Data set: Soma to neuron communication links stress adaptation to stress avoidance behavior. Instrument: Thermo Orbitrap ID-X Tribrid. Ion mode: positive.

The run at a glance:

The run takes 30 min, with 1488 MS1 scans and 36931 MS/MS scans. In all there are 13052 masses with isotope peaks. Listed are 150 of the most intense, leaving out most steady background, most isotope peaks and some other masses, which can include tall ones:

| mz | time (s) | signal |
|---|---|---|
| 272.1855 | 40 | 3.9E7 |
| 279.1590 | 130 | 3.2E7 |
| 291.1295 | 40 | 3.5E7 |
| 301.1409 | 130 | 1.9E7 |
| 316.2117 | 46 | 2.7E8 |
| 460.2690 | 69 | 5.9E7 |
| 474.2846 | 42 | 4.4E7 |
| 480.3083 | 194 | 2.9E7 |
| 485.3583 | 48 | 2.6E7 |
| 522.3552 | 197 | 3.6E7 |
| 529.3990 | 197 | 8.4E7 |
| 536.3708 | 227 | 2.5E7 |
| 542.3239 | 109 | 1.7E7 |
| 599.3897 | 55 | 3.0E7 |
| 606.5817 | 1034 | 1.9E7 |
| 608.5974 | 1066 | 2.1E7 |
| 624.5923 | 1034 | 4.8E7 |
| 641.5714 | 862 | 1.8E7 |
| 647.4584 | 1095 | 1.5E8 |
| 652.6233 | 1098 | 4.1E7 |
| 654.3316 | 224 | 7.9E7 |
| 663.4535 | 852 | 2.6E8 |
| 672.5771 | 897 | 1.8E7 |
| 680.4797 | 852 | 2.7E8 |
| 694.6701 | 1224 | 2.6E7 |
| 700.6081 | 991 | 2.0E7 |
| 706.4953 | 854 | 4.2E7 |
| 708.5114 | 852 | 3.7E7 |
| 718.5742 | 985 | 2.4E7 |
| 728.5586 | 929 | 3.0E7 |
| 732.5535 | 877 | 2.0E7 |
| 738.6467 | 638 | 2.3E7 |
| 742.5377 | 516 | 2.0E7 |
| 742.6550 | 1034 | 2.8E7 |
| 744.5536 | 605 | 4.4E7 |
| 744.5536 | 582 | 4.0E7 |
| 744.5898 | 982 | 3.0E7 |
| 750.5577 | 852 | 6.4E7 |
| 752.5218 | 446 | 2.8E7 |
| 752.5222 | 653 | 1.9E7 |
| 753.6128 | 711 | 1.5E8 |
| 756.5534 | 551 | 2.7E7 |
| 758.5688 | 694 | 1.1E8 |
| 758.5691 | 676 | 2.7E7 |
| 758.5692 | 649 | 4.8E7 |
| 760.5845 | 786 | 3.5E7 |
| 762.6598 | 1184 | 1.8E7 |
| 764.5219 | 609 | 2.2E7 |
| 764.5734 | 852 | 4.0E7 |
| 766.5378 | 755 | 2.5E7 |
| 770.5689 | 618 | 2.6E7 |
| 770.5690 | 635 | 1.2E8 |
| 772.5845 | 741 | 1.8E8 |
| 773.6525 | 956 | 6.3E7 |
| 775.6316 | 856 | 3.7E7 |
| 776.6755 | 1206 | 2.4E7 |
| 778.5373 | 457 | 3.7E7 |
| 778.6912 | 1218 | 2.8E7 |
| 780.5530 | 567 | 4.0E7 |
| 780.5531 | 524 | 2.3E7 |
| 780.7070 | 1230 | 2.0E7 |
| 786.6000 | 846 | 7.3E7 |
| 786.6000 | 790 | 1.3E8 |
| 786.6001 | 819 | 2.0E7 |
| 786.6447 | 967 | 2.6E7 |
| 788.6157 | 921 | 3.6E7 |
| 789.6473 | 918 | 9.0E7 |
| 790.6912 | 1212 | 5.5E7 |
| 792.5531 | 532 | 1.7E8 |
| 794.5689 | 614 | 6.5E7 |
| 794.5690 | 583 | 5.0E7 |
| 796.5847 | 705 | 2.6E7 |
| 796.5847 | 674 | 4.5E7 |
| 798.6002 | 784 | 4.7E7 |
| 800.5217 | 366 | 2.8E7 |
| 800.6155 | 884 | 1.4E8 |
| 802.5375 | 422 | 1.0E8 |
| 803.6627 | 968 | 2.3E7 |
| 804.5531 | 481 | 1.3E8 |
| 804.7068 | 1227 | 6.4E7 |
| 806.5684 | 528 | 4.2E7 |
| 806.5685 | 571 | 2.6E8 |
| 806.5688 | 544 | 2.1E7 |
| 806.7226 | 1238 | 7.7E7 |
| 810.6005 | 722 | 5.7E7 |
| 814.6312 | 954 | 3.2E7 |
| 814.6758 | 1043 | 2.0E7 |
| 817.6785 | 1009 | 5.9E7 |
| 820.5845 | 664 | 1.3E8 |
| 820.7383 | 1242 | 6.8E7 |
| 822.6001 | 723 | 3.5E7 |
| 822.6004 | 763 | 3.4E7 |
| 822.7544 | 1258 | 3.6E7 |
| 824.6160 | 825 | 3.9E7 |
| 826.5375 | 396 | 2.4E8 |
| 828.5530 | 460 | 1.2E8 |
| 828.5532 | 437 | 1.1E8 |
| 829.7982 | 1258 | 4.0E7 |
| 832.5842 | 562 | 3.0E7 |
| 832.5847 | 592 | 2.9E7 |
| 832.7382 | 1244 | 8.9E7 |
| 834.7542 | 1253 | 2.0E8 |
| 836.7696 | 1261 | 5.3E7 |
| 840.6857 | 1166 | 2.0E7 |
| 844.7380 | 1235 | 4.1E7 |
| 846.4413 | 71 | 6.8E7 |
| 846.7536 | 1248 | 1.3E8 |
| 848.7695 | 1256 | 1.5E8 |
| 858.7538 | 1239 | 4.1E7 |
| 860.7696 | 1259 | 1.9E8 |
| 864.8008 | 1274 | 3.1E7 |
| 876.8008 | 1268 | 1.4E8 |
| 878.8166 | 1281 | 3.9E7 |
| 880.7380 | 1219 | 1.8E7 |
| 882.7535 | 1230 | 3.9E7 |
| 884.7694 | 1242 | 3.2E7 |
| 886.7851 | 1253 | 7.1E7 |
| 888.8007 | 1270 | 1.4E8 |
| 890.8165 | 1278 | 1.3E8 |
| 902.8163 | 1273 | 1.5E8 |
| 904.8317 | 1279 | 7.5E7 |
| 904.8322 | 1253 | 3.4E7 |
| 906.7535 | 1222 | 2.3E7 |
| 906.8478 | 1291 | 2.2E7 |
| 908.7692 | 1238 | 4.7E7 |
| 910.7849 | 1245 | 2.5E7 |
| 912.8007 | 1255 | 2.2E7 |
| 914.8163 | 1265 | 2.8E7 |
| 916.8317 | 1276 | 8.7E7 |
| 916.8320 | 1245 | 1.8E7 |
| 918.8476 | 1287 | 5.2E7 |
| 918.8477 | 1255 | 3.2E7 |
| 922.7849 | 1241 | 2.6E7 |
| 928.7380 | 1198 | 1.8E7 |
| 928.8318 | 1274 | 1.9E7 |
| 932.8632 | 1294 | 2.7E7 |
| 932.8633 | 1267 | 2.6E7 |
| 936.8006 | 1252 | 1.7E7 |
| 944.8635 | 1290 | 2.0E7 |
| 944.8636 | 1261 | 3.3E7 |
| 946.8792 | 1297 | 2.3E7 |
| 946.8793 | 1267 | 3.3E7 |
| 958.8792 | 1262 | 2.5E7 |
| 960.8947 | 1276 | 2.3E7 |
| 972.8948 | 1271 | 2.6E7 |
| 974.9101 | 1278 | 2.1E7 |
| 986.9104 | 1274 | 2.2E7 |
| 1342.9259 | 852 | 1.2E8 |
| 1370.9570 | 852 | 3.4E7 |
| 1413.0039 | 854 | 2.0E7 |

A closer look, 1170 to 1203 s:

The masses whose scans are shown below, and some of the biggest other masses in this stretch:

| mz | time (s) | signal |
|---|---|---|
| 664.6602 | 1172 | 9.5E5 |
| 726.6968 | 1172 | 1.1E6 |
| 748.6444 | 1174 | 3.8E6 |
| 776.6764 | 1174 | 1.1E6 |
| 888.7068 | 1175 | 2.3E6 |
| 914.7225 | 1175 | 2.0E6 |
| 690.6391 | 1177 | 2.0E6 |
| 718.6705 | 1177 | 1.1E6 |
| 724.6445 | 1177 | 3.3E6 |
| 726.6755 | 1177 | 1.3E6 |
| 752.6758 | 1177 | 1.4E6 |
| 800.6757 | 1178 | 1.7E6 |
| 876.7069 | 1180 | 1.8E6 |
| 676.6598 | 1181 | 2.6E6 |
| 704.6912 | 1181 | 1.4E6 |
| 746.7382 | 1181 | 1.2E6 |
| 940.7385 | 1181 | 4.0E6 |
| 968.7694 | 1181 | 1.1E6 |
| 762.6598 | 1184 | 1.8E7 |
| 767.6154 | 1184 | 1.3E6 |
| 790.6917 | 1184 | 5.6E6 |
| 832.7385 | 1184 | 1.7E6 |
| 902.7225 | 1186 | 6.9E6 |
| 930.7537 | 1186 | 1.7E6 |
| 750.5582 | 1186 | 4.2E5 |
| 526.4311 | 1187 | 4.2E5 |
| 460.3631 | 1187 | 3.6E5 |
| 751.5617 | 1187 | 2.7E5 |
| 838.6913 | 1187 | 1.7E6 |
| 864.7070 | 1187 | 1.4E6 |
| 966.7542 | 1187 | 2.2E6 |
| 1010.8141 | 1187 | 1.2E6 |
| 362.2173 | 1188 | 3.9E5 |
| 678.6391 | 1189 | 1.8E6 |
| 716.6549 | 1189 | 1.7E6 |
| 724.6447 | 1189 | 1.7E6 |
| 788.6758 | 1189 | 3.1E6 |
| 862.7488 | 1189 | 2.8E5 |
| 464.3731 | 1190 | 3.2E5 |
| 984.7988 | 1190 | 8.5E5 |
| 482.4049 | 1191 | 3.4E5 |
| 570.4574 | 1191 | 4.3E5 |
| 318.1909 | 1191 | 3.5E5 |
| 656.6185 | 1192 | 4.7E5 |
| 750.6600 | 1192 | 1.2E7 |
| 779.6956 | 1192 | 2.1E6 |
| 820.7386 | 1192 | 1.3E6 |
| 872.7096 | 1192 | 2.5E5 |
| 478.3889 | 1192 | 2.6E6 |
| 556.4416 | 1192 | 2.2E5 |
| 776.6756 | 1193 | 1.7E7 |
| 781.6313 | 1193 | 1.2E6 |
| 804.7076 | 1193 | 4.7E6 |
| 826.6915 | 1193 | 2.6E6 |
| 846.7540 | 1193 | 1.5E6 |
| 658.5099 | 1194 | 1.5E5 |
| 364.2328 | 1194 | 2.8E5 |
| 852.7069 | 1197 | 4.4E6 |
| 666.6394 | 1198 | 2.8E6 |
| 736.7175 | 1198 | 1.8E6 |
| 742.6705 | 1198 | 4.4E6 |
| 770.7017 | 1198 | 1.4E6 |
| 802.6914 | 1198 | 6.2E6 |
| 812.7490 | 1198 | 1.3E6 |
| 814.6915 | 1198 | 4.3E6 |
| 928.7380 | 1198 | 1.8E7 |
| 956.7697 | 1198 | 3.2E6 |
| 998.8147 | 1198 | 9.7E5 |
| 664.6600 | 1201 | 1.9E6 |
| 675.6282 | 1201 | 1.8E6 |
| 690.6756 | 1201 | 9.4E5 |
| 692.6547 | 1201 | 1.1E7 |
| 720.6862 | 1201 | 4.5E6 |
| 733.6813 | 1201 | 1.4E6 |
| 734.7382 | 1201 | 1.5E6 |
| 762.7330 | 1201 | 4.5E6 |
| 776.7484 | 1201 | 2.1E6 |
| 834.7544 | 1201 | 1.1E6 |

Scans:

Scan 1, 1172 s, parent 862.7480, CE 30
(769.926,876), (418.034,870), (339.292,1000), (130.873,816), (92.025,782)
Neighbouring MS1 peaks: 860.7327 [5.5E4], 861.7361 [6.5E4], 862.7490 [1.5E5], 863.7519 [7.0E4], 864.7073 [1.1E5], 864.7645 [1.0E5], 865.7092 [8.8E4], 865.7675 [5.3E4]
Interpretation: Ion formula probably C53H100NO7+. A better scan would help confirm this.

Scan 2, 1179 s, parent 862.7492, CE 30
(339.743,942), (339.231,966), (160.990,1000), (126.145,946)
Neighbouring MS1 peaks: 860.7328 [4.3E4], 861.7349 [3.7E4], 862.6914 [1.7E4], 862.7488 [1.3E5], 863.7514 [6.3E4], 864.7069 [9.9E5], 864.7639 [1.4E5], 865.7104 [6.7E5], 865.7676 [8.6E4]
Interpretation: Ion formula probably C53H100NO7+. A better scan would help confirm this. Much of the strong signal is not assigned to this ion.

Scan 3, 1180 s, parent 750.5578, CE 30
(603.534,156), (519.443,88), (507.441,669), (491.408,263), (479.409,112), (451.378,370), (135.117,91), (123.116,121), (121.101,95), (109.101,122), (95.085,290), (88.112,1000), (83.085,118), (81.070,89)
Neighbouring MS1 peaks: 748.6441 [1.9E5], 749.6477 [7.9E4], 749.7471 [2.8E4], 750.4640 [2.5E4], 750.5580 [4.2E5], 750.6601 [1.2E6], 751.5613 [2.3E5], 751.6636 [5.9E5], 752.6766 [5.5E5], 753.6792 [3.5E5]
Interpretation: By mass alone: 123.116 C9H15+, 121.101 C9H13+, 109.101 C8H13+, 95.085 C7H11+, 88.112 C5H14N+, 83.085 C6H11+, 81.070 C6H9+. Ranked ion formulas (unconfirmed): C47H77NO4P+ 0.22. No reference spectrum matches. The spectrum may be mixed.

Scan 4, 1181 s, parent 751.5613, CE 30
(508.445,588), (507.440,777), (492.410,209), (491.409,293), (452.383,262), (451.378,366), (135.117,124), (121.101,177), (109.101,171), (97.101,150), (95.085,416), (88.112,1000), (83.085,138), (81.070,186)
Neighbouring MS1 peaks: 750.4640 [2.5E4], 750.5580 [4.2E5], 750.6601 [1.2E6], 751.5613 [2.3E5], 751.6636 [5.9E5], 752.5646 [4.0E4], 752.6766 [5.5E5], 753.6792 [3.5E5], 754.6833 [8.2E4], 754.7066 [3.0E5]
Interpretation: By mass alone: 135.117 C10H15+, 121.101 C9H13+, 109.101 C8H13+, 97.101 C7H13+, 95.085 C7H11+, 88.112 C5H14N+, 83.085 C6H11+, 81.070 C6H9+. No confident formula. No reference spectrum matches. The spectrum may be mixed.

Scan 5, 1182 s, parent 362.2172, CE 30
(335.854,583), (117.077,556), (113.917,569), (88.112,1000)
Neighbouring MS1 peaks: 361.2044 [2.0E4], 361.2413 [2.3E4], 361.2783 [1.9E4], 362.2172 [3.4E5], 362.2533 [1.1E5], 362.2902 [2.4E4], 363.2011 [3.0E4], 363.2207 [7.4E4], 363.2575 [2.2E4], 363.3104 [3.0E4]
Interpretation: Ion formula probably C17H32NO7+. A better scan would help confirm this.

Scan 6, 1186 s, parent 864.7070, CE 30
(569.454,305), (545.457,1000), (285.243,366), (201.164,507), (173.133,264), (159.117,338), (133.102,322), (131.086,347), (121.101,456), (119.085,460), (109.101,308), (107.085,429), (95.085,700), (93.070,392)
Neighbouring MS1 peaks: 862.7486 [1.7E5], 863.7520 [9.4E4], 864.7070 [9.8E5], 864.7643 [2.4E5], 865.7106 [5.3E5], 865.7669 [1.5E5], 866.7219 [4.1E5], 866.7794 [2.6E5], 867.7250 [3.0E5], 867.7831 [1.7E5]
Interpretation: The ion is C55H94NO6+. Likely class: Glycerolipids.
Assigned peaks: m/z 93.070 C7H9+; m/z 95.085 C7H11+; m/z 107.085 C8H11+; m/z 109.101 C8H13+; m/z 119.085 C9H11+; m/z 121.101 C9H13+; m/z 131.086 C10H11+; m/z 133.102 C10H13+; m/z 159.117 C12H15+; m/z 201.164 C15H21+; m/z 545.457 C38H59NO+•; m/z 569.454 C37H61O4+

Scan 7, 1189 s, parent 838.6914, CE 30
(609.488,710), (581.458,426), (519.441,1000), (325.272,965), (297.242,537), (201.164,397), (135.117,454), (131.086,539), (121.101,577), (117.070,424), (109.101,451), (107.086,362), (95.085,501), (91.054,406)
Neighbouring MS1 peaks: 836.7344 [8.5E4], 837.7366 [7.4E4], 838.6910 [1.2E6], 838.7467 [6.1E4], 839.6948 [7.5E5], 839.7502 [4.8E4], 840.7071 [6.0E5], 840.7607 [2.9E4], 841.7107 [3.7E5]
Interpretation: The ion is C53H92NO6+.
Assigned peaks: m/z 91.054 C7H7+; m/z 95.085 C7H11+; m/z 107.086 C8H11+; m/z 109.101 C8H13+; m/z 117.070 C9H9+; m/z 121.101 C9H13+; m/z 131.086 C10H11+; m/z 135.117 C10H15+; m/z 201.164 C15H21+; m/z 297.242 C18H33O3+; m/z 325.272 C20H37O3+; m/z 519.441 C33H59O4+; m/z 609.488 C40H65O4+

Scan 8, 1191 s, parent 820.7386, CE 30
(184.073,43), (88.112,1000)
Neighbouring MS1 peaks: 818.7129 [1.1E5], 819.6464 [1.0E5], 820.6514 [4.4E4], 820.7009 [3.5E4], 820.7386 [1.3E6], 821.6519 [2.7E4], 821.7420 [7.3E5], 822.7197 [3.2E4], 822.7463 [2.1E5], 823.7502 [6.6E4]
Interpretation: The ion is C51H98NO6+. Likely class: Glycerolipids.

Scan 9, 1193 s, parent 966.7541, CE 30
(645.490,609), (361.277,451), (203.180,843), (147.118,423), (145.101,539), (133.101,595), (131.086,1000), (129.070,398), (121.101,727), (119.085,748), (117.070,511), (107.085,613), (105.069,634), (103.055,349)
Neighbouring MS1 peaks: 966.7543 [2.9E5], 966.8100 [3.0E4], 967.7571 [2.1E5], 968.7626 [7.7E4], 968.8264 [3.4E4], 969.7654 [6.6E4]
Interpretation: The ion is C63H100NO6+. Likely class: Glycerolipids.
Assigned peaks: m/z 103.055 C8H7+; m/z 105.069 C8H9+; m/z 107.085 C8H11+; m/z 117.070 C9H9+; m/z 119.085 C9H11+; m/z 121.101 C9H13+; m/z 129.070 C10H9+; m/z 131.086 C10H11+; m/z 133.101 C10H13+; m/z 145.101 C11H13+; m/z 147.118 C11H15+; m/z 203.180 C15H23+; m/z 361.277 C26H35N+•; m/z 645.490 C46H63NO+•

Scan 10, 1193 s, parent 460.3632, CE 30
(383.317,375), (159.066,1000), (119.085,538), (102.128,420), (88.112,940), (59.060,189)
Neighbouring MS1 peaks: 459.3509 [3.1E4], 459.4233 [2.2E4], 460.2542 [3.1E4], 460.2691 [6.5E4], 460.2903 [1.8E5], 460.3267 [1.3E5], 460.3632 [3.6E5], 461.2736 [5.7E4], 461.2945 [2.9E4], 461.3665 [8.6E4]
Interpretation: The ion is C25H50NO6+.
Assigned peaks: m/z 119.085 C9H11+; m/z 159.066 C7H11O4+

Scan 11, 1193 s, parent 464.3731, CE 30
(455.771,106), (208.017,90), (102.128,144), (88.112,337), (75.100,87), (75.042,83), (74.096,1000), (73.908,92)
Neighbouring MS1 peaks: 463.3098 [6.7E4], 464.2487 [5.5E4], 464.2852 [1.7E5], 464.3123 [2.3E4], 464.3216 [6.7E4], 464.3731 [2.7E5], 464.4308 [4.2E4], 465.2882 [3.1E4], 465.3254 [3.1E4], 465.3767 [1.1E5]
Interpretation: The ion is C28H50NO4+.
Assigned peaks: m/z 74.096 C4H12N+; m/z 88.112 C5H14N+; m/z 102.128 C6H16N+

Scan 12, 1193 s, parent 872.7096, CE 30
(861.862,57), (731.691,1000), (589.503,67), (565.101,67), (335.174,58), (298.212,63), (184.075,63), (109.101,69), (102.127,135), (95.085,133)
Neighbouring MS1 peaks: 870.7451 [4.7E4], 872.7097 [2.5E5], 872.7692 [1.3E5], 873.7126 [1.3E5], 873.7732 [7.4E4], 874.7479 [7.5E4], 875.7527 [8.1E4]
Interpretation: The ion is C50H99NO8P+. Likely class: Glycerophospholipids.
Assigned peaks: m/z 95.085 C7H11+; m/z 102.127 C6H16N+; m/z 109.101 C8H13+; m/z 184.075 C12H10NO+; m/z 731.691 C48H91O4+

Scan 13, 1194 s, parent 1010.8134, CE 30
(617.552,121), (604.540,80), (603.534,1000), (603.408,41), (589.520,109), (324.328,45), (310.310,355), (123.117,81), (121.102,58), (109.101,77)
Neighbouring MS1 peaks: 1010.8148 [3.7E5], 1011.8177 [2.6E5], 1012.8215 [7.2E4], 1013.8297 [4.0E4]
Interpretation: C59H113NO9P+; most likely C59H112NO9P as [M+H]+. No structure assigned. Likely class: Glycerophospholipids.
Assigned peaks: m/z 109.101 C8H13+; m/z 121.102 C9H13+; m/z 123.117 C9H15+; m/z 310.310 C20H40NO+; m/z 603.534 C39H71O4+
Ranked candidates for C59H112NO9P [M+H]+: CCCCCCCCC=CCCCCCCCC(=O)OCC(COP(=O)(O)OCCNC(=O)CCCCCCCCCCCCCCCCC)OC(=O)CCCCCCCC=CCCCCCCCC: 0.44; other: 0.56

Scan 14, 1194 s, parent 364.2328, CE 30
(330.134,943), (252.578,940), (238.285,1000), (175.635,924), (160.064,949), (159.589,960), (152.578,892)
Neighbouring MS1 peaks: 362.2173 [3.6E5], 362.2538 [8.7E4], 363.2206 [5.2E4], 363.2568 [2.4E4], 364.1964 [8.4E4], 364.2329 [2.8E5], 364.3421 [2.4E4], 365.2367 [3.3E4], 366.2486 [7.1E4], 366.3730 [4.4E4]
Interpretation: Ion formula probably C17H34NO7+. Another ion of the same compound would help confirm this. Much of the strong signal is not assigned to this ion.

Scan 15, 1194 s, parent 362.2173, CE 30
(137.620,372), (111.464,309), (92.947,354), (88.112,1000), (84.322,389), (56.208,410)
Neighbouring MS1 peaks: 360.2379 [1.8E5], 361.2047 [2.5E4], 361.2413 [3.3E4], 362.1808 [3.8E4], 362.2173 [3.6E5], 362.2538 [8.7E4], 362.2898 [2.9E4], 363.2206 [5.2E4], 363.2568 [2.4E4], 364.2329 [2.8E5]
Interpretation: Ion formula probably C17H32NO7+. A better scan would help confirm this. Much of the strong signal is not assigned to this ion.

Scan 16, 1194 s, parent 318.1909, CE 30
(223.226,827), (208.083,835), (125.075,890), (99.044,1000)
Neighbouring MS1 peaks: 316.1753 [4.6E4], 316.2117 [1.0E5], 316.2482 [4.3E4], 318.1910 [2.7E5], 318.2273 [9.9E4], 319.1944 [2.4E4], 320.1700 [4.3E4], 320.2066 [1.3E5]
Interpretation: Ion formula probably C15H28NO6+. A better scan would help confirm this.

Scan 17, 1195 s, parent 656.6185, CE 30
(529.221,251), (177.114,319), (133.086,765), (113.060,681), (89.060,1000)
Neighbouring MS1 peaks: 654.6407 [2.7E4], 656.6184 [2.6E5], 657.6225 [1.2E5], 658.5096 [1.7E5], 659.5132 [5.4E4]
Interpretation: The ion is C40H82NO5+.
Assigned peaks: m/z 113.060 C6H9O2+
Ranked candidates for C40H78O5 [M+NH4]+: Diethylene glycol distearate, CCCCCCCCCCCCCCCCCC(=O)OCCOCCOC(=O)CCCCCCCCCCCCCCCCC: 0.18; other: 0.82

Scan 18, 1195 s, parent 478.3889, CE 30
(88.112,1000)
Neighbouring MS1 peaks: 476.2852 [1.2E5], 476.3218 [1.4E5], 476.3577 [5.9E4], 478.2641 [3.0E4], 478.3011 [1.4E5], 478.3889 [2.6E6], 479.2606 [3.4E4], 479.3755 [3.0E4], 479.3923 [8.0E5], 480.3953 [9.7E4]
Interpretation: The ion is C29H52NO4+.
Assigned peaks: m/z 88.112 C5H14N+

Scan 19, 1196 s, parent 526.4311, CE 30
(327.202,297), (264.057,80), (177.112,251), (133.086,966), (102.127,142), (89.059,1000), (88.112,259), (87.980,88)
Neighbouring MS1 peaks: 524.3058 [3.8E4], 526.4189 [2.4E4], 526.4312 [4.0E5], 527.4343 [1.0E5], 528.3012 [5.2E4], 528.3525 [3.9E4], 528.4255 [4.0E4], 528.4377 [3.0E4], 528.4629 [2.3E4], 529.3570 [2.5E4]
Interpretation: The ion is C27H60NO8+. Likely class: Organooxygen compounds.

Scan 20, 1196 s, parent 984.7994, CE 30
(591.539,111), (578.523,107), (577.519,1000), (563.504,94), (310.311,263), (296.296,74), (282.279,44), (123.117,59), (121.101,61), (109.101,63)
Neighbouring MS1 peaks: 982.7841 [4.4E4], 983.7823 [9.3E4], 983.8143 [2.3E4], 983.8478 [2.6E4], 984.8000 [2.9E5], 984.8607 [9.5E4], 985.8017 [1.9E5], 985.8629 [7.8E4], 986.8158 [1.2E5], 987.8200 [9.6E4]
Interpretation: The ion is C57H111NO9P+. Likely class: Glycerophospholipids.
Assigned peaks: m/z 109.101 C8H13+; m/z 121.101 C9H13+; m/z 123.117 C9H15+; m/z 282.279 C18H36NO+; m/z 577.519 C37H69O4+

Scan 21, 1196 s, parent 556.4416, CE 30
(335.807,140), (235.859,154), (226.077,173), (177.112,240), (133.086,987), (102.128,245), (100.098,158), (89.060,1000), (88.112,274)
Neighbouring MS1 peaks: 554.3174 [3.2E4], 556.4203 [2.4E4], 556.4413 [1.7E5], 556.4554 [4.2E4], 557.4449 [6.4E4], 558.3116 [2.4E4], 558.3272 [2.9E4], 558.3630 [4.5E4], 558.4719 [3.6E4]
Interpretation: The ion is C28H62NO9+. Likely class: Organooxygen compounds.
Assigned peaks: m/z 89.060 C4H9O2+; m/z 133.086 C6H13O3+; m/z 177.112 C8H17O4+

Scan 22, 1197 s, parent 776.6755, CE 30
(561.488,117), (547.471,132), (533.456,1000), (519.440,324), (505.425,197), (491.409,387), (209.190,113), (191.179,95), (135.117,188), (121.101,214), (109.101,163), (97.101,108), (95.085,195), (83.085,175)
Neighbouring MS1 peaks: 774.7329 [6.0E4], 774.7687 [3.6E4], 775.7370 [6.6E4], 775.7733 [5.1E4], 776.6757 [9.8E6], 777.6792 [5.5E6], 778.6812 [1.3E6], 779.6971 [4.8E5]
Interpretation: [M+NH4]+ of TG 45:3, C48H86O6 (rule-based lipid annotation).
Assigned peaks: m/z 83.085 C6H11+; m/z 95.085 C7H11+; m/z 97.101 C7H13+; m/z 109.101 C8H13+; m/z 121.101 C9H13+; m/z 135.117 C10H15+; m/z 191.179 C14H23+; m/z 209.190 C14H25O+; m/z 491.409 C31H55O4+; m/z 505.425 C32H57O4+; m/z 519.440 C33H59O4+; m/z 533.456 C34H61O4+; m/z 547.471 C35H63O4+

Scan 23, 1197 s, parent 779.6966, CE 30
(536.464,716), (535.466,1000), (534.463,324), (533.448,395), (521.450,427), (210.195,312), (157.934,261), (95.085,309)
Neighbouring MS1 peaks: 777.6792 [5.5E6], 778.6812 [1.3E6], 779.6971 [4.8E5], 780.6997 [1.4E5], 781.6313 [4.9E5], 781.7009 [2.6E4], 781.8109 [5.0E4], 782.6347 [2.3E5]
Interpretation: Ion formula probably C48H92NO6+. The selected precursor is its M+1 isotope peak.

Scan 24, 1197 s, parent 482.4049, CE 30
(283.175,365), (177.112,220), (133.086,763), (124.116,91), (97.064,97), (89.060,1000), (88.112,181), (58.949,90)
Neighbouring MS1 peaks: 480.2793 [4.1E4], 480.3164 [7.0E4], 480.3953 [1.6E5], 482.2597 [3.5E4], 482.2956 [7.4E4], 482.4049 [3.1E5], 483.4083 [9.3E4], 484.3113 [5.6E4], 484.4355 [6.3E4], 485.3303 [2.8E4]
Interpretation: C25H56NO7+; most likely C25H52O7 as [M+NH4]+. No structure assigned. Likely class: Organooxygen compounds.
Assigned peaks: m/z 97.064 C6H9O+; m/z 283.175 C12H27O7+
Ranked candidates for C25H52O7 [M+NH4]+: CCCCCCCCCCCCCOCCOCCOCCOCCOCCOCCO: 0.28; CCCCCCCCCCCC(C)OCCOCCOCCOCCOCCOCCO (in silico): 0.06; other: 0.66

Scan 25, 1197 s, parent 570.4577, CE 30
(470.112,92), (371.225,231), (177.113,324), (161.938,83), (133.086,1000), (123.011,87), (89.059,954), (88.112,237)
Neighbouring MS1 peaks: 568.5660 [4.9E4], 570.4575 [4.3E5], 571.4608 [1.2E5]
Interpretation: The ion is C29H64NO9+.
Assigned peaks: m/z 89.059 C4H9O2+; m/z 133.086 C6H13O3+; m/z 177.113 C8H17O4+

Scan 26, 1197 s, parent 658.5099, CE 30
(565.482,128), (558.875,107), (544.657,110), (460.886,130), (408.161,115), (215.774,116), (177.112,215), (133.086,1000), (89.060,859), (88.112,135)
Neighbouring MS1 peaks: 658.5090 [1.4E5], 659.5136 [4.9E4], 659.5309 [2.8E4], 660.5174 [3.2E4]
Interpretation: Ion formula probably C33H72NO11+. Likely class: Organooxygen compounds.
Assigned peaks: m/z 89.060 C4H9O2+; m/z 133.086 C6H13O3+; m/z 177.112 C8H17O4+
Ranked candidates for C33H68O11 [M+NH4]+: C13-Alcohol-10-ethoxylate, CCCCCCCCCCCCCOCCOCCOCCOCCOCCOCCOCCOCCOCCOCCO: 0.16; other: 0.84

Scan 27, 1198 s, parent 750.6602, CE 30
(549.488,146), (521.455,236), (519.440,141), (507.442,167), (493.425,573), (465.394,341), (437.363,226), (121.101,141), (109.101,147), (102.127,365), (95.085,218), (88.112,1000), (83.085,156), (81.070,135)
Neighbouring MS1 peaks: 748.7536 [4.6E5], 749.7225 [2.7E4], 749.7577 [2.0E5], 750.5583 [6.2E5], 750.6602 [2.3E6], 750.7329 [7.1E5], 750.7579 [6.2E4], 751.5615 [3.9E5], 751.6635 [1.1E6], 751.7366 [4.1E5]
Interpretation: The ion is C46H88NO6+. Likely class: Glycerolipids.
Assigned peaks: m/z 81.070 C6H9+; m/z 83.085 C6H11+; m/z 95.085 C7H11+; m/z 109.101 C8H13+; m/z 121.101 C9H13+; m/z 465.394 C29H53O4+; m/z 493.425 C31H57O4+; m/z 519.440 C33H59O4+; m/z 521.455 C33H61O4+; m/z 549.488 C35H65O4+

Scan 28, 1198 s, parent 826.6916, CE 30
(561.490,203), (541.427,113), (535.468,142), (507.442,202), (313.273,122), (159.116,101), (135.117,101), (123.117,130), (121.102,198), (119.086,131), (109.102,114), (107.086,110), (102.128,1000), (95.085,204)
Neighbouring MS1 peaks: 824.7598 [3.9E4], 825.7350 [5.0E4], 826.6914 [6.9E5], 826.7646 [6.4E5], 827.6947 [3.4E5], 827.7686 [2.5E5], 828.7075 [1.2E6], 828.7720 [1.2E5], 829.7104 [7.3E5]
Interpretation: The ion is C52H92NO6+. Likely class: Glycerolipids.
Assigned peaks: m/z 95.085 C7H11+; m/z 107.086 C8H11+; m/z 109.102 C8H13+; m/z 119.086 C9H11+; m/z 121.102 C9H13+; m/z 123.117 C9H15+; m/z 135.117 C10H15+; m/z 159.116 C12H15+; m/z 313.273 C19H37O3+; m/z 507.442 C35H57NO+•; m/z 561.490 C39H63NO+•

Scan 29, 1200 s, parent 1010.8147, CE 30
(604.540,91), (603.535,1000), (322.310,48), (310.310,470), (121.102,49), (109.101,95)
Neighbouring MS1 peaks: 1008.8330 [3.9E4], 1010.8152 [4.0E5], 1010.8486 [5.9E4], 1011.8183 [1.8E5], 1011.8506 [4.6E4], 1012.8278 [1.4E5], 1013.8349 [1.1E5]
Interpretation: C59H113NO9P+; most likely C59H112NO9P as [M+H]+. No structure assigned. Likely class: Glycerophospholipids.
Assigned peaks: m/z 109.101 C8H13+; m/z 121.102 C9H13+; m/z 310.310 C20H40NO+; m/z 322.310 C21H40NO+; m/z 603.535 C39H71O4+
Ranked candidates for C59H112NO9P [M+H]+: CCCCCCCCC=CCCCCCCCC(=O)OCC(COP(=O)(O)OCCNC(=O)CCCCCCCCCCCCCCCCC)OC(=O)CCCCCCCC=CCCCCCCCC: 0.44; other: 0.56

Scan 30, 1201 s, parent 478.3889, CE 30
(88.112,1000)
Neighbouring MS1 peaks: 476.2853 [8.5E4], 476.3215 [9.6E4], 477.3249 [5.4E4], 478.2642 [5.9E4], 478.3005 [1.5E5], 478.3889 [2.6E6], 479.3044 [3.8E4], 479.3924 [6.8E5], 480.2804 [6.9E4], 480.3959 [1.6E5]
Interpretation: The ion is C29H52NO4+.
Assigned peaks: m/z 88.112 C5H14N+

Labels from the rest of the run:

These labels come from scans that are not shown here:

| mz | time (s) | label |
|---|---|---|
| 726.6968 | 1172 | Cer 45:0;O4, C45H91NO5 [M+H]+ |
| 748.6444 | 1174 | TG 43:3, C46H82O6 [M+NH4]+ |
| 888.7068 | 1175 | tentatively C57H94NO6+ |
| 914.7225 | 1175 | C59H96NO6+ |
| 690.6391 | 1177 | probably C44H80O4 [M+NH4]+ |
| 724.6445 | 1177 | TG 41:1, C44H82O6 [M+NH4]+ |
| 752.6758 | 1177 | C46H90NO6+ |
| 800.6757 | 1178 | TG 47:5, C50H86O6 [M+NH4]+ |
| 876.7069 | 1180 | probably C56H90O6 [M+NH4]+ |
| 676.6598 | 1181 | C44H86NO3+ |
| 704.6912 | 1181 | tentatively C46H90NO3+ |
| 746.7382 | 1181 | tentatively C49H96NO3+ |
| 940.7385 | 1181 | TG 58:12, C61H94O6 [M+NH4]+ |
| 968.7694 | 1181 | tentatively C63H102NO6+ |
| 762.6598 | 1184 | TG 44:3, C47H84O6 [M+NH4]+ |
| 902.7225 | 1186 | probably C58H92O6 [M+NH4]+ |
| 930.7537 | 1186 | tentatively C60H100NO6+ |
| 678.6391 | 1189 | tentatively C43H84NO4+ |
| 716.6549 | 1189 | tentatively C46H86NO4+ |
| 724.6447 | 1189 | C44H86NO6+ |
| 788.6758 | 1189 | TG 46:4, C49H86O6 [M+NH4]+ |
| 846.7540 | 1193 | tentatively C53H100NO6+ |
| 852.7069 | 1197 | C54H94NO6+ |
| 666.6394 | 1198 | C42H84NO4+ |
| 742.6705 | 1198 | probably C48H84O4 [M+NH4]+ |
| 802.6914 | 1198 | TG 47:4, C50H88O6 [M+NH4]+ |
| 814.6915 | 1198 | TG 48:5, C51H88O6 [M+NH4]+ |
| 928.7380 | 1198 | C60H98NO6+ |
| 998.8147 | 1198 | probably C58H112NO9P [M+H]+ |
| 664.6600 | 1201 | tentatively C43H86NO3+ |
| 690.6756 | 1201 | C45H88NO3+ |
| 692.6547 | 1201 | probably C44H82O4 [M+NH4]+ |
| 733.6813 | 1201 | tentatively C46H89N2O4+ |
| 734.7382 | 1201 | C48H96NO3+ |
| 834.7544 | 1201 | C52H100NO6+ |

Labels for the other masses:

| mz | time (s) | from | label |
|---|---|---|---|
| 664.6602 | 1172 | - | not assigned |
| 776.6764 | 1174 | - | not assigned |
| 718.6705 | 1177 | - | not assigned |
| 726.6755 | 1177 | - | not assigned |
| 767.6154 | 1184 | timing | probably [M+Na]+ of the molecule that gives 762.6598 (TG 44:3) |
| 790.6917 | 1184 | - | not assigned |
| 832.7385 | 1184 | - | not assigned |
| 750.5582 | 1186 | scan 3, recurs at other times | not assigned (perhaps background, or a peak's tail) |
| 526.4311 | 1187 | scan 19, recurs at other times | C27H60NO8+ (perhaps background, or a peak's tail) |
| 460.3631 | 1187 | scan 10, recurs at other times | C25H50NO6+ (perhaps background, or a peak's tail) |
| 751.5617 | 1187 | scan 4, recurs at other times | not assigned (perhaps background, or a peak's tail) |
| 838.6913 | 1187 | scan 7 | C53H92NO6+ |
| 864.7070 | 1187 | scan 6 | C55H94NO6+ |
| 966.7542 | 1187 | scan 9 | C63H100NO6+ |
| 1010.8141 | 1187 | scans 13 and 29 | probably C59H112NO9P [M+H]+ |
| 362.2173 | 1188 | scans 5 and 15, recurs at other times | tentatively C17H32NO7+ (perhaps background, or a peak's tail) |
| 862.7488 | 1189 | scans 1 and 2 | tentatively C53H100NO7+ |
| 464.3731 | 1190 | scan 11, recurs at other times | C28H50NO4+ (perhaps background, or a peak's tail) |
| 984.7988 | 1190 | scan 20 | C57H111NO9P+ |
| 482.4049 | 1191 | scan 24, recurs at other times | probably C25H52O7 [M+NH4]+ (perhaps background, or a peak's tail) |
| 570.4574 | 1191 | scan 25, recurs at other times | C29H64NO9+ (perhaps background, or a peak's tail) |
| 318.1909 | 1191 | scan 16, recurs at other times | tentatively C15H28NO6+ (perhaps background, or a peak's tail) |
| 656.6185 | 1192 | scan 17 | C40H82NO5+ |
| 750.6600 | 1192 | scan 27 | C46H88NO6+ |
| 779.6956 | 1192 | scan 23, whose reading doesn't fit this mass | not assigned |
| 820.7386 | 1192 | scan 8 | C51H98NO6+ |
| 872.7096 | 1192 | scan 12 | C50H99NO8P+ |
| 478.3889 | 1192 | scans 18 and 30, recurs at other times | C29H52NO4+ (perhaps background, or a peak's tail) |
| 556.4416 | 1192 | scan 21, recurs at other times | C28H62NO9+ (perhaps background, or a peak's tail) |
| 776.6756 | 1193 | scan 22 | TG 45:3, C48H86O6 [M+NH4]+ |
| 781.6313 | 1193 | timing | probably [M+Na]+ of the molecule that gives 776.6756 (TG 45:3) |
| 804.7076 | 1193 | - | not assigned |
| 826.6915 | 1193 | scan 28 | C52H92NO6+ |
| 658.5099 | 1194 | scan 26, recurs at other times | tentatively C33H72NO11+ (perhaps background, or a peak's tail) |
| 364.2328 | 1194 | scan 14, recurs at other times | tentatively C17H34NO7+ (the spectrum may be mixed) (perhaps background, or a peak's tail) |
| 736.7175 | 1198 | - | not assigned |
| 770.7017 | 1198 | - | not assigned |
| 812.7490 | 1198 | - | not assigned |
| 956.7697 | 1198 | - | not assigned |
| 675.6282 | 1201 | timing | probably [M+H]+ of the molecule that gives 692.6547 (C44H82O4) |
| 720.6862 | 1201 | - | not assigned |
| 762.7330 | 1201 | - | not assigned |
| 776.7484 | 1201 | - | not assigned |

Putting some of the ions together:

- At 1184 s, 2 masses probably come from one molecule, TG 44:3 (C47H84O6): 762.6598 [M+NH4]+ and 767.6154 [M+Na]+.
- At 1193 s, 2 masses probably come from one molecule, TG 45:3 (C48H86O6): 776.6756 [M+NH4]+ and 781.6313 [M+Na]+.
- At 1201 s, 2 masses probably come from one molecule, C44H82O4: 692.6547 [M+NH4]+ and 675.6282 [M+H]+.